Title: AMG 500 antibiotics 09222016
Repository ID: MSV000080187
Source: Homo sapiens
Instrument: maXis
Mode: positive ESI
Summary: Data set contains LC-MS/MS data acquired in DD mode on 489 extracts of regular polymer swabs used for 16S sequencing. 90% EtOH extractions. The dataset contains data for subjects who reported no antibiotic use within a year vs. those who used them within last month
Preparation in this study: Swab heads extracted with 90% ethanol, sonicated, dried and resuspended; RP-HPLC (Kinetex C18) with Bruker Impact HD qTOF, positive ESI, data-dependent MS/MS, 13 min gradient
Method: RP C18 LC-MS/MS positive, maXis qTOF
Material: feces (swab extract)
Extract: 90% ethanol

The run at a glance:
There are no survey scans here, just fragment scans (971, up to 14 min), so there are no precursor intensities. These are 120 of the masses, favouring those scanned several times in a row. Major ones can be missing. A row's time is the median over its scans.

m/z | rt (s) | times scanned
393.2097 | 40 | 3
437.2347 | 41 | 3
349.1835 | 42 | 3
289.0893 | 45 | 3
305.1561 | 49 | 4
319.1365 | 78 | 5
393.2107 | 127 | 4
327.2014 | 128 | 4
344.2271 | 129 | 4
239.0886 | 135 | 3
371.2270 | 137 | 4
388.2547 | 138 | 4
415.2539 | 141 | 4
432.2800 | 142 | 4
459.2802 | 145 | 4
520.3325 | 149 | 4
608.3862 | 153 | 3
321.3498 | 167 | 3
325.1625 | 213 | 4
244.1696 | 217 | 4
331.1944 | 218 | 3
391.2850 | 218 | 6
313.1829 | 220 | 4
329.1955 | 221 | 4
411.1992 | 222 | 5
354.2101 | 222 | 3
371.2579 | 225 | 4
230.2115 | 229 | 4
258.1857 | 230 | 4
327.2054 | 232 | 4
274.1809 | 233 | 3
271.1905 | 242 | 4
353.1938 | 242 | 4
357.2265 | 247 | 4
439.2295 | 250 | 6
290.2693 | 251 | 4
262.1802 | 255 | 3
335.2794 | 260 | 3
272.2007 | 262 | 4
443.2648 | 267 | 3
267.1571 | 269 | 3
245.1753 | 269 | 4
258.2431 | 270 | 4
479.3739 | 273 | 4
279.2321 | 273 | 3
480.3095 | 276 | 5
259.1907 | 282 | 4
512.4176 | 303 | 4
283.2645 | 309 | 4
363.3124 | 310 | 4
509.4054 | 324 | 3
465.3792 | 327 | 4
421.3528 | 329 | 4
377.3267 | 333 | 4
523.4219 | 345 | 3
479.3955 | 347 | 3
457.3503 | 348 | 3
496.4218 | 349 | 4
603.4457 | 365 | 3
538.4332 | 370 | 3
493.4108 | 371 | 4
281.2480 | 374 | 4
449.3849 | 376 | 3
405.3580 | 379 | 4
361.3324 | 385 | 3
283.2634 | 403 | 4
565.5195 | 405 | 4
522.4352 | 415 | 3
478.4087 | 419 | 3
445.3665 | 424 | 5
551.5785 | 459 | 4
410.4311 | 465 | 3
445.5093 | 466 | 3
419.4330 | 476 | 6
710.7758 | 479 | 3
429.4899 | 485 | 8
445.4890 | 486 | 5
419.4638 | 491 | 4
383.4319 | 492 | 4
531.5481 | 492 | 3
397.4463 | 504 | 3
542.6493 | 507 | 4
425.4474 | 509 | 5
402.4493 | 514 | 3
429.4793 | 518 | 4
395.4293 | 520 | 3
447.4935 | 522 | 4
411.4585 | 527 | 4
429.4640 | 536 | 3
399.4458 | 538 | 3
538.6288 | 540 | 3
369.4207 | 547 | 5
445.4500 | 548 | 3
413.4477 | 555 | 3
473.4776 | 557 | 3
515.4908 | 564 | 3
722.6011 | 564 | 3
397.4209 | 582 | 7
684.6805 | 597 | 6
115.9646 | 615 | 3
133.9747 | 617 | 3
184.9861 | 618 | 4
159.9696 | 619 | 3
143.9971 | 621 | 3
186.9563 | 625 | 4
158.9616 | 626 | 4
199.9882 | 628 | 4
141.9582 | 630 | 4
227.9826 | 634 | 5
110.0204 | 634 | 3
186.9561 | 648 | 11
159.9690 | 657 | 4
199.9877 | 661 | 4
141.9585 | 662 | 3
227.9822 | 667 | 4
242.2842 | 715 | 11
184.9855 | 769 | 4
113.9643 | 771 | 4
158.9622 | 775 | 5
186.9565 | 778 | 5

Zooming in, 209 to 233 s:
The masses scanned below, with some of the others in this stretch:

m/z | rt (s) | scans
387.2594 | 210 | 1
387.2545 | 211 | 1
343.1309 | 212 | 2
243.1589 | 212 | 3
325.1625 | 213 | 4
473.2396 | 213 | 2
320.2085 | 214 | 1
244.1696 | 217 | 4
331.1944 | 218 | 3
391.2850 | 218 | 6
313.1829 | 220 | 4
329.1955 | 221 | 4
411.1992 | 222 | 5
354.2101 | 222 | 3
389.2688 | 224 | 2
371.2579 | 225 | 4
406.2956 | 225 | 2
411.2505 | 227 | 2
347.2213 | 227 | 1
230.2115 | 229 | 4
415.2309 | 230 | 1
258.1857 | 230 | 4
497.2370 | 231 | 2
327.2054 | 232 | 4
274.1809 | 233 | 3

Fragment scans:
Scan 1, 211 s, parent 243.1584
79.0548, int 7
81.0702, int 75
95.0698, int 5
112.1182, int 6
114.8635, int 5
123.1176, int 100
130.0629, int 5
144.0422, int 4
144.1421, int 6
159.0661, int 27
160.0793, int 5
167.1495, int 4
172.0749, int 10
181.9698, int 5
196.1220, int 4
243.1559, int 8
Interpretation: Likely formula C13H22O4 ([M+H]+, ion C13H23O4+). (p = 0.89).
Peak assignments: 159.0661 C7H11O4+ (C6H12 lost); 123.1176 C9H15+ (C4H8O4 lost); 81.0702 C6H9+ (C7H14O4 lost); 79.0548 C6H7+ (C7H16O4 lost)

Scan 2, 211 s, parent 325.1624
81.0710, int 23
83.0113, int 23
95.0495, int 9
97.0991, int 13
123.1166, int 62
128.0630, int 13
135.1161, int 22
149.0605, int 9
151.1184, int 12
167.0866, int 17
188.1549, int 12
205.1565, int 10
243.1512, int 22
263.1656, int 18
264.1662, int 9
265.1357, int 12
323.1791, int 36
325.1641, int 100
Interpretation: Ion formula probably C15H26NaO6+. A better scan would help confirm this.

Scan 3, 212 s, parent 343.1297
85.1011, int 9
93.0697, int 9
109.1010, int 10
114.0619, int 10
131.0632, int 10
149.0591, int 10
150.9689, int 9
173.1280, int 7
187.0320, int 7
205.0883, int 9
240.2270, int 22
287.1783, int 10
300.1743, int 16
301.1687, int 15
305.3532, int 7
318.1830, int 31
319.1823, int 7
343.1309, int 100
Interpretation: By mass alone: 109.1010 C8H13+, 93.0697 C7H9+, 85.1011 C6H13+.

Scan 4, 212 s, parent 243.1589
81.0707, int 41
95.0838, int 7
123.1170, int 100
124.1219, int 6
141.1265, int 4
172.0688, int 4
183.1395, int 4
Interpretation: Likely formula C13H22O4 ([M+H]+, ion C13H23O4+). A better scan would help confirm this. (p = 0.88).
Peak assignments: 123.1170 C9H15+ (C4H8O4 lost); 81.0707 C6H9+ (C7H14O4 lost)

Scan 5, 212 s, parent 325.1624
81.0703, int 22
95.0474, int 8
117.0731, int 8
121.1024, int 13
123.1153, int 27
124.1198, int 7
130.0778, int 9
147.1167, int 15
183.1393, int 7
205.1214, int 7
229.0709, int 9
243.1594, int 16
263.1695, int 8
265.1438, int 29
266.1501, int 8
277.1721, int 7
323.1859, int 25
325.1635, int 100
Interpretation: Ion formula probably C15H26NaO6+.

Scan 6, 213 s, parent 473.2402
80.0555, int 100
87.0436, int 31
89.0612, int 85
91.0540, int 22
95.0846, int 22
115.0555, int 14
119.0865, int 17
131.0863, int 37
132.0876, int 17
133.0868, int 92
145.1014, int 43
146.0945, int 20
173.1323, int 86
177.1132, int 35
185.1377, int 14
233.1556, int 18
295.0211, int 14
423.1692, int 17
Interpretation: Ion formula probably C23H37O10+. A better scan would help confirm this. (p = 0.77).
Peak assignments: 177.1132 C8H17O4+; 173.1323 C13H17+; 145.1014 C11H13+; 133.0868 C6H13O3+; 131.0863 C10H11+; 119.0865 C9H11+; 95.0846 C7H11+; 91.0540 C7H7+; 87.0436 C4H7O2+

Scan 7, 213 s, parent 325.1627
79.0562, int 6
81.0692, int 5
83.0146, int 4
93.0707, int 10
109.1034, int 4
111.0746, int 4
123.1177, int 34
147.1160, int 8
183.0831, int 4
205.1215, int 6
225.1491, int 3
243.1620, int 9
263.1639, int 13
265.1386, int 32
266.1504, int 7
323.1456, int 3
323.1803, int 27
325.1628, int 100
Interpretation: Ion formula probably C15H26NaO6+.

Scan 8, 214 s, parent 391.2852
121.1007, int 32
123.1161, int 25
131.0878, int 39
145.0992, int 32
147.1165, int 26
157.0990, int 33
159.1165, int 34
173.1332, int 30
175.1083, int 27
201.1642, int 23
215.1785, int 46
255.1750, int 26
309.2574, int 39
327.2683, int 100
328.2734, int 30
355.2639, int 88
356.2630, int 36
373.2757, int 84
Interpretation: The ion is C24H39O4+.

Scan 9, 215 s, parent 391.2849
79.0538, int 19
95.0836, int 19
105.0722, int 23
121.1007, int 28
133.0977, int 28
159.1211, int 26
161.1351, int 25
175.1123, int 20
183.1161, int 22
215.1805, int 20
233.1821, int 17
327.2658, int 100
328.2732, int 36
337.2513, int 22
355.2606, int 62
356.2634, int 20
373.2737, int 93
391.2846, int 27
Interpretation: The ion is C24H39O4+.

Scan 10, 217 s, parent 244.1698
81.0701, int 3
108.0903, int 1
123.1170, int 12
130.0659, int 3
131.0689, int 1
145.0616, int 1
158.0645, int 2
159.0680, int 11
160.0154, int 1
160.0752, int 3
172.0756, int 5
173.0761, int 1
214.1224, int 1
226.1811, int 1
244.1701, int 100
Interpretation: [M+H]+ of C16H21NO; best candidate, uncertain: 2-heptyl-4aH-quinolin-4-one, CCCCCCCC1=CC(=O)C2C=CC=CC2=N1. (p = 0.57). Class: Quinolines and derivatives.
Chance of each structure for C16H21NO [M+H]+: 2-heptyl-4aH-quinolin-4-one, CCCCCCCC1=CC(=O)C2C=CC=CC2=N1, p=57%; not listed, p=43%
Peak assignments: 244.1701 precursor; 214.1224 C14H16NO+ (C2H6 lost); 172.0756 C11H10NO+ (C5H12 lost); 160.0752 C10H10NO+ (C6H12 lost); 159.0680 C10H9NO+•; 130.0659 C9H8N+ (C7H14O lost); 123.1170 C9H15+ (C7H7NO lost); 81.0701 C6H9+ (C10H13NO lost)

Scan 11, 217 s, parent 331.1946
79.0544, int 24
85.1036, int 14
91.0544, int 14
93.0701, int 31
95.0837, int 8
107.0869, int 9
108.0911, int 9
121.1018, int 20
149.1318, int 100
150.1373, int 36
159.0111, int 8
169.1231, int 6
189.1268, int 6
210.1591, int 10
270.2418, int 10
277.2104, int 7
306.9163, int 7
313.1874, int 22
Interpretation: Ion formula probably C17H31O4S+. (p = 0.57).
Peak assignments: 169.1231 C10H17O2+ (C7H14O2S lost); 159.0111 C6H7O3S+ (C11H24O lost); 149.1318 C11H17+ (C6H14O4S lost); 121.1018 C9H13+; 93.0701 C7H9+; 91.0544 C7H7+; 79.0544 C6H7+

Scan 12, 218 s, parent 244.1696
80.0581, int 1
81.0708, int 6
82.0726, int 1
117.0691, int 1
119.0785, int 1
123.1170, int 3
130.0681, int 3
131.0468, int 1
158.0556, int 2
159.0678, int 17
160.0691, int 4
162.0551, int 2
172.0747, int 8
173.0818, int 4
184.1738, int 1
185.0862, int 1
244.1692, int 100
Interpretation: [M+H]+ of C16H21NO; best candidate, uncertain: 2-heptyl-4aH-quinolin-4-one, CCCCCCCC1=CC(=O)C2C=CC=CC2=N1. (p = 0.52). Class: Quinolines and derivatives. A better scan would help confirm this.
Chance of each structure for C16H21NO [M+H]+: 2-heptyl-4aH-quinolin-4-one, CCCCCCCC1=CC(=O)C2C=CC=CC2=N1, p=52%; not listed, p=48%
Peak assignments: 244.1692 precursor; 172.0747 C11H10NO+ (C5H12 lost); 159.0678 C10H9NO+•; 123.1170 C9H15+ (C7H7NO lost); 117.0691 C9H9+ (C7H13NO lost); 81.0708 C6H9+ (C10H13NO lost)

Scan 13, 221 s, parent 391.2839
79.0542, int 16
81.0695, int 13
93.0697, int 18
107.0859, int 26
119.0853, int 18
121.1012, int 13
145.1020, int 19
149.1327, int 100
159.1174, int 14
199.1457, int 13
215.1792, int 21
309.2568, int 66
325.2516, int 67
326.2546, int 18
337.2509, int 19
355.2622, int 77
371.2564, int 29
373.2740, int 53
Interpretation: [M+H]+ of C24H38O4. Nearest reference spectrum 12-Ketolithocholic acid, CC(CCC(=O)O)C1CCC2C3CCC4CC(O)CCC4(C)C3CC(=O)C12C; the fit is partial, so an isomer is as likely. Belongs to Lipids and lipid-like molecules > Steroids and steroid derivatives.
Peak assignments: 373.2740 C24H37O3+ (H2O lost); 355.2622 C24H35O2+ (2 H2O lost); 337.2509 C24H33O+ (3 H2O lost); 309.2568 C23H33+; 215.1792 C16H23+ (C8H16O4 lost); 159.1174 C12H15+; 149.1327 C11H17+; 145.1020 C11H13+; 121.1012 C9H13+; 119.0853 C9H11+; 107.0859 C8H11+; 93.0697 C7H9+; 81.0695 C6H9+

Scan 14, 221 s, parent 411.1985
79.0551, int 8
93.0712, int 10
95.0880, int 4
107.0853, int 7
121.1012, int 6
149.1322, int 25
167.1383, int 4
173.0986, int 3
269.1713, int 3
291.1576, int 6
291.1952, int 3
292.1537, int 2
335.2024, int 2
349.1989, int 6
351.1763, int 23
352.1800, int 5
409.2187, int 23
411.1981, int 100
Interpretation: Likely formula C19H32O8 ([M+Na]+, ion C19H32NaO8+). (p = 0.94). Class: Carboxylic acids and derivatives.
Peak assignments: 411.1981 precursor; 351.1763 C17H28NaO6+ (C2H4O2 lost); 349.1989 C18H30NaO5+ (CH2O3 lost); 291.1952 C18H27O3+; 269.1713 C13H26NaO4+ (C6H6O4 lost); 149.1322 C11H17+; 121.1012 C9H13+; 107.0853 C8H11+; 79.0551 C6H7+

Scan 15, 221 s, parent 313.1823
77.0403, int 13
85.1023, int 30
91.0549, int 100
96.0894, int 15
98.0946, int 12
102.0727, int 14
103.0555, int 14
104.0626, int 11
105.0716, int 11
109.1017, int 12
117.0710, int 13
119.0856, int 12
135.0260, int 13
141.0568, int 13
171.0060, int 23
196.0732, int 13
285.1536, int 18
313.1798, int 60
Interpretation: Ion formula probably C20H25O3+. A better scan would help confirm this.

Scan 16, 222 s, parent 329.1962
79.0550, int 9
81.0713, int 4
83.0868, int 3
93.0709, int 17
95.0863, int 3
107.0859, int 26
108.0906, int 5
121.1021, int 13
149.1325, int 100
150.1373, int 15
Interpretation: Likely formula C17H28O6 ([M+H]+, ion C17H29O6+). A better scan would help confirm this. (p = 0.88).
Peak assignments: 149.1325 C11H17+ (C6H12O6 lost); 121.1021 C9H13+; 107.0859 C8H11+; 79.0550 C6H7+

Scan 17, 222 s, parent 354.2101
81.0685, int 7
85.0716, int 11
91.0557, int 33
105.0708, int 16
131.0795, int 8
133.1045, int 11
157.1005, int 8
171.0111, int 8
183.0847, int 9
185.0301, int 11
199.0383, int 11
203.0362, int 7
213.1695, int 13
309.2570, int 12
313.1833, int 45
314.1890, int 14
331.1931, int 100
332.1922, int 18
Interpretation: By mass alone: 105.0708 C8H9+.

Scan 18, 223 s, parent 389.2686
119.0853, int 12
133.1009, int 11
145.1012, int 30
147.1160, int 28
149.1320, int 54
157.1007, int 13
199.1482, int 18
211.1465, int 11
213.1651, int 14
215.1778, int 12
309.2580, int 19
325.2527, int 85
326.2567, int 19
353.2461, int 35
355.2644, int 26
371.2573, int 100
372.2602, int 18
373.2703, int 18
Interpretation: The ion is C24H37O4+. (p = 1.00). Class: Steroids and steroid derivatives.
Peak assignments: 371.2573 C24H35O3+ (H2O lost); 353.2461 C24H33O2+ (2 H2O lost); 325.2527 C23H33O+ (CH2O2 + H2O lost); 309.2580 C23H33+ (CH4O4 lost); 199.1482 C15H19+ (C9H18O4 lost); 157.1007 C12H13+; 149.1320 C11H17+; 147.1160 C11H15+; 145.1012 C11H13+; 133.1009 C10H13+; 119.0853 C9H11+

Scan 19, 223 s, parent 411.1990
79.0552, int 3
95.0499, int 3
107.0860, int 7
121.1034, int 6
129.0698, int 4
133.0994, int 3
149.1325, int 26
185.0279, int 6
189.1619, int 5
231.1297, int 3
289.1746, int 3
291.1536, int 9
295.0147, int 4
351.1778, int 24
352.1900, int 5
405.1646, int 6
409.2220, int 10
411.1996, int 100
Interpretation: Ion formula probably C19H32NaO8+. (p = 0.83).
Peak assignments: 411.1996 precursor; 352.1900 C19H28O6+•; 351.1778 C17H28NaO6+ (C2H4O2 lost); 185.0279 C4H9O8+; 149.1325 C11H17+; 129.0698 C10H9+; 107.0860 C8H11+; 95.0499 C6H7O+; 79.0552 C6H7+

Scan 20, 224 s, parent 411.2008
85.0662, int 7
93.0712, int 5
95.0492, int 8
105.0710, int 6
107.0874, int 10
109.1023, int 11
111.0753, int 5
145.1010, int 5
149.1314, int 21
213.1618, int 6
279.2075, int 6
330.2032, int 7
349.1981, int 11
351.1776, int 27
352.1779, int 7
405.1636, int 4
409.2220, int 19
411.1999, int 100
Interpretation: The ion is C19H32NaO8+. A better scan would help confirm this.

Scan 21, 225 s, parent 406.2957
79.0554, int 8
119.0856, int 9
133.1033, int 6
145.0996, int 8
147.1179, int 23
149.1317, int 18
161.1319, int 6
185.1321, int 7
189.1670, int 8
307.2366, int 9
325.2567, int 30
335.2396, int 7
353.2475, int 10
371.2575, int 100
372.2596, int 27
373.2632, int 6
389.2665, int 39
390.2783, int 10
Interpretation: The ion is C24H40NO4+. A better scan would help confirm this. (p = 0.96).
Chance of each structure for C24H36O4 [M+NH4]+: 3,12-Diketocholanic acid, CC(CCC(=O)O)C1CCC2C3CCC4CC(=O)CCC4(C)C3CC(=O)C12C, p=23%; 3,6-Diketocholanic acid, CC(CCC(=O)O)C1CCC2C3CC(=O)C4CC(=O)CCC4(C)C3CCC12C, p=3%; not listed, p=74%
Peak assignments: 390.2783 C24H38O4+•; 389.2665 C24H37O4+ (NH3 lost); 371.2575 C24H35O3+ (H2O + NH3 lost); 353.2475 C24H33O2+ (2 H2O + NH3 lost); 185.1321 C14H17+; 161.1319 C12H17+; 149.1317 C11H17+; 119.0856 C9H11+

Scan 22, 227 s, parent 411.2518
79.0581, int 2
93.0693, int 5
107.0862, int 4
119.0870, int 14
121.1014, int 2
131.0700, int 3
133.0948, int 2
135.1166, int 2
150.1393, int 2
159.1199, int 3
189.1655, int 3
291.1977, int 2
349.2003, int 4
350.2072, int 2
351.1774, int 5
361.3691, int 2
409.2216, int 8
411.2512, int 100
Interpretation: Ion formula probably C24H36NaO4+. A better scan would help confirm this.

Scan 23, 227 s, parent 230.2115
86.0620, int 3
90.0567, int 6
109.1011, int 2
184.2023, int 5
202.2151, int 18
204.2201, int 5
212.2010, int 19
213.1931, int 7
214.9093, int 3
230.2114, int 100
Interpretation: Likely formula C13H27NO2 ([M+H]+, ion C13H28NO2+). A better scan would help confirm this. (p = 0.92).
Peak assignments: 230.2114 precursor; 212.2010 C13H26NO+ (H2O lost); 202.2151 C12H28NO+ (CO lost); 109.1011 C8H13+

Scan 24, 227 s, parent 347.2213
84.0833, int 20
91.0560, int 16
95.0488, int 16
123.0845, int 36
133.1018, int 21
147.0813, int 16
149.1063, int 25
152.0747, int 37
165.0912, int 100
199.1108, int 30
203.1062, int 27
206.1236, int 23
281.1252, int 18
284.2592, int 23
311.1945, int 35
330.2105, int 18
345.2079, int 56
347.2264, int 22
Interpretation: The ion is C21H31O4+.

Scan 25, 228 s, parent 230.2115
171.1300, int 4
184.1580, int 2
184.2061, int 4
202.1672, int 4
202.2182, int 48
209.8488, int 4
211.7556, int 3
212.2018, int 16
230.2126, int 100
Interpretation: The ion is C13H28NO2+. A better scan would help confirm this.

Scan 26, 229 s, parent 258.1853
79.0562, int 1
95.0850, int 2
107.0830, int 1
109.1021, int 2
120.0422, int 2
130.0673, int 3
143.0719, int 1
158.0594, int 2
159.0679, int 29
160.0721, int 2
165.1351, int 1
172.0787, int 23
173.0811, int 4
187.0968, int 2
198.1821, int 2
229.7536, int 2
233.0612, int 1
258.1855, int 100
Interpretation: The ion is C17H24NO+. A better scan would help confirm this.

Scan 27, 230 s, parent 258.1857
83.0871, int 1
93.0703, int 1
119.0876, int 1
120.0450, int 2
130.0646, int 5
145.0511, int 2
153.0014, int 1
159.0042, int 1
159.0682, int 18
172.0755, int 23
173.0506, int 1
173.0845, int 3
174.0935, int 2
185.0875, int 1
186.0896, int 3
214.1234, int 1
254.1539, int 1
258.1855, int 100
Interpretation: [M+H]+ of C17H23NO; best candidate, uncertain: 2-n-octyl-4-hydroxyquinoline, CCCCCCCCc1cc(=O)c2ccccc2[nH]1. (p = 0.58). Class: Quinolines and derivatives.
Chance of each structure for C17H23NO [M+H]+: 2-n-octyl-4-hydroxyquinoline, CCCCCCCCc1cc(=O)c2ccccc2[nH]1, p=58%; 2-(6-methylheptyl)-1H-quinolin-4-one, CC(C)CCCCCc1cc(=O)c2ccccc2[nH]1, p=5%; 2-(4-methylheptyl)-1H-quinolin-4-one, CCCC(C)CCCc1cc(=O)c2ccccc2[nH]1, p=4%; not listed, p=33%
Peak assignments: 258.1855 precursor; 173.0845 C11H11NO+•; 172.0755 C11H10NO+ (C6H14 lost); 159.0682 C10H9NO+•; 130.0646 C9H8N+ (C8H16O lost); 120.0450 C7H6NO+ (C10H18 lost)

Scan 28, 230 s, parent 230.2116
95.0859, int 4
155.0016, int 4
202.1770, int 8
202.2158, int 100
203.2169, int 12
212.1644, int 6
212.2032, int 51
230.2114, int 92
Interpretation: Likely formula C13H27NO2 ([M+H]+, ion C13H28NO2+). A better scan would help confirm this. (p = 0.88).
Peak assignments: 230.2114 precursor; 202.2158 C12H28NO+ (CO lost); 95.0859 C7H11+

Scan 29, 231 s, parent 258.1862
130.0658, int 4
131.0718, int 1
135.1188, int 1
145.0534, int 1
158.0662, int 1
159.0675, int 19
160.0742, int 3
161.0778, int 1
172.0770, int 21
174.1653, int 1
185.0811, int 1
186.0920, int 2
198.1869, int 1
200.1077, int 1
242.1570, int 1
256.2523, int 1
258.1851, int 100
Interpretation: Ion formula probably C17H24NO+. A better scan would help confirm this.

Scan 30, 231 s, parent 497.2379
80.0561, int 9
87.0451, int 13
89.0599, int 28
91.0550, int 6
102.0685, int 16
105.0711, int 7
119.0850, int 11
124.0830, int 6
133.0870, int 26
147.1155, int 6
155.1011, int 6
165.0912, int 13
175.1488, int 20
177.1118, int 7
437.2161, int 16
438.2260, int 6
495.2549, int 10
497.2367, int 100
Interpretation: Ion formula probably C23H38NaO10+. A better scan would help confirm this. (p = 0.63).
Peak assignments: 497.2367 precursor; 438.2260 C23H34O8+•; 177.1118 C8H17O4+; 175.1488 C13H19+; 165.0912 C10H13O2+; 119.0850 C9H11+; 91.0550 C7H7+; 89.0599 C4H9O2+

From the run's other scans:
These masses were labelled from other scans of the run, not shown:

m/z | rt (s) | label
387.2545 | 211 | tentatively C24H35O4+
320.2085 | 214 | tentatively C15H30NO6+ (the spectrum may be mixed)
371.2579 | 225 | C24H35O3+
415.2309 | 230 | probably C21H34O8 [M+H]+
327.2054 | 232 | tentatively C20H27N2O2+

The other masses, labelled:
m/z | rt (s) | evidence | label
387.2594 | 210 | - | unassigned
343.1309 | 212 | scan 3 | unassigned
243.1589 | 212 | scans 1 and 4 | probably C13H22O4 [M+H]+
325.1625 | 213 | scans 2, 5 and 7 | tentatively C15H26NaO6+
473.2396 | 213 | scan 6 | tentatively C23H37O10+
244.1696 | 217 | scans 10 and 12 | tentatively 2-heptyl-4aH-quinolin-4-one, C16H21NO [M+H]+
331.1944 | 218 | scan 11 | tentatively C17H31O4S+
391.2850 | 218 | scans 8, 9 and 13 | tentatively 12-Ketolithocholic acid or an isomer, C24H38O4 [M+H]+
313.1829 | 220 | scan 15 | tentatively C20H25O3+
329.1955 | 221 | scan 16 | probably C17H28O6 [M+H]+
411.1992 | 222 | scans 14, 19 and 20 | probably C19H32O8 [M+Na]+
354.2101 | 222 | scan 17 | unassigned
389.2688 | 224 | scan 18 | C24H37O4+
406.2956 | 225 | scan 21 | probably C24H40NO4+
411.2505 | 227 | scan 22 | tentatively C24H36NaO4+
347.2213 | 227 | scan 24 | probably C21H31O4+
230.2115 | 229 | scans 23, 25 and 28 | probably C13H27NO2 [M+H]+
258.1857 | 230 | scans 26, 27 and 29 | tentatively 2-n-octyl-4-hydroxyquinoline, C17H23NO [M+H]+
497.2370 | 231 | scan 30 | tentatively C23H38NaO10+
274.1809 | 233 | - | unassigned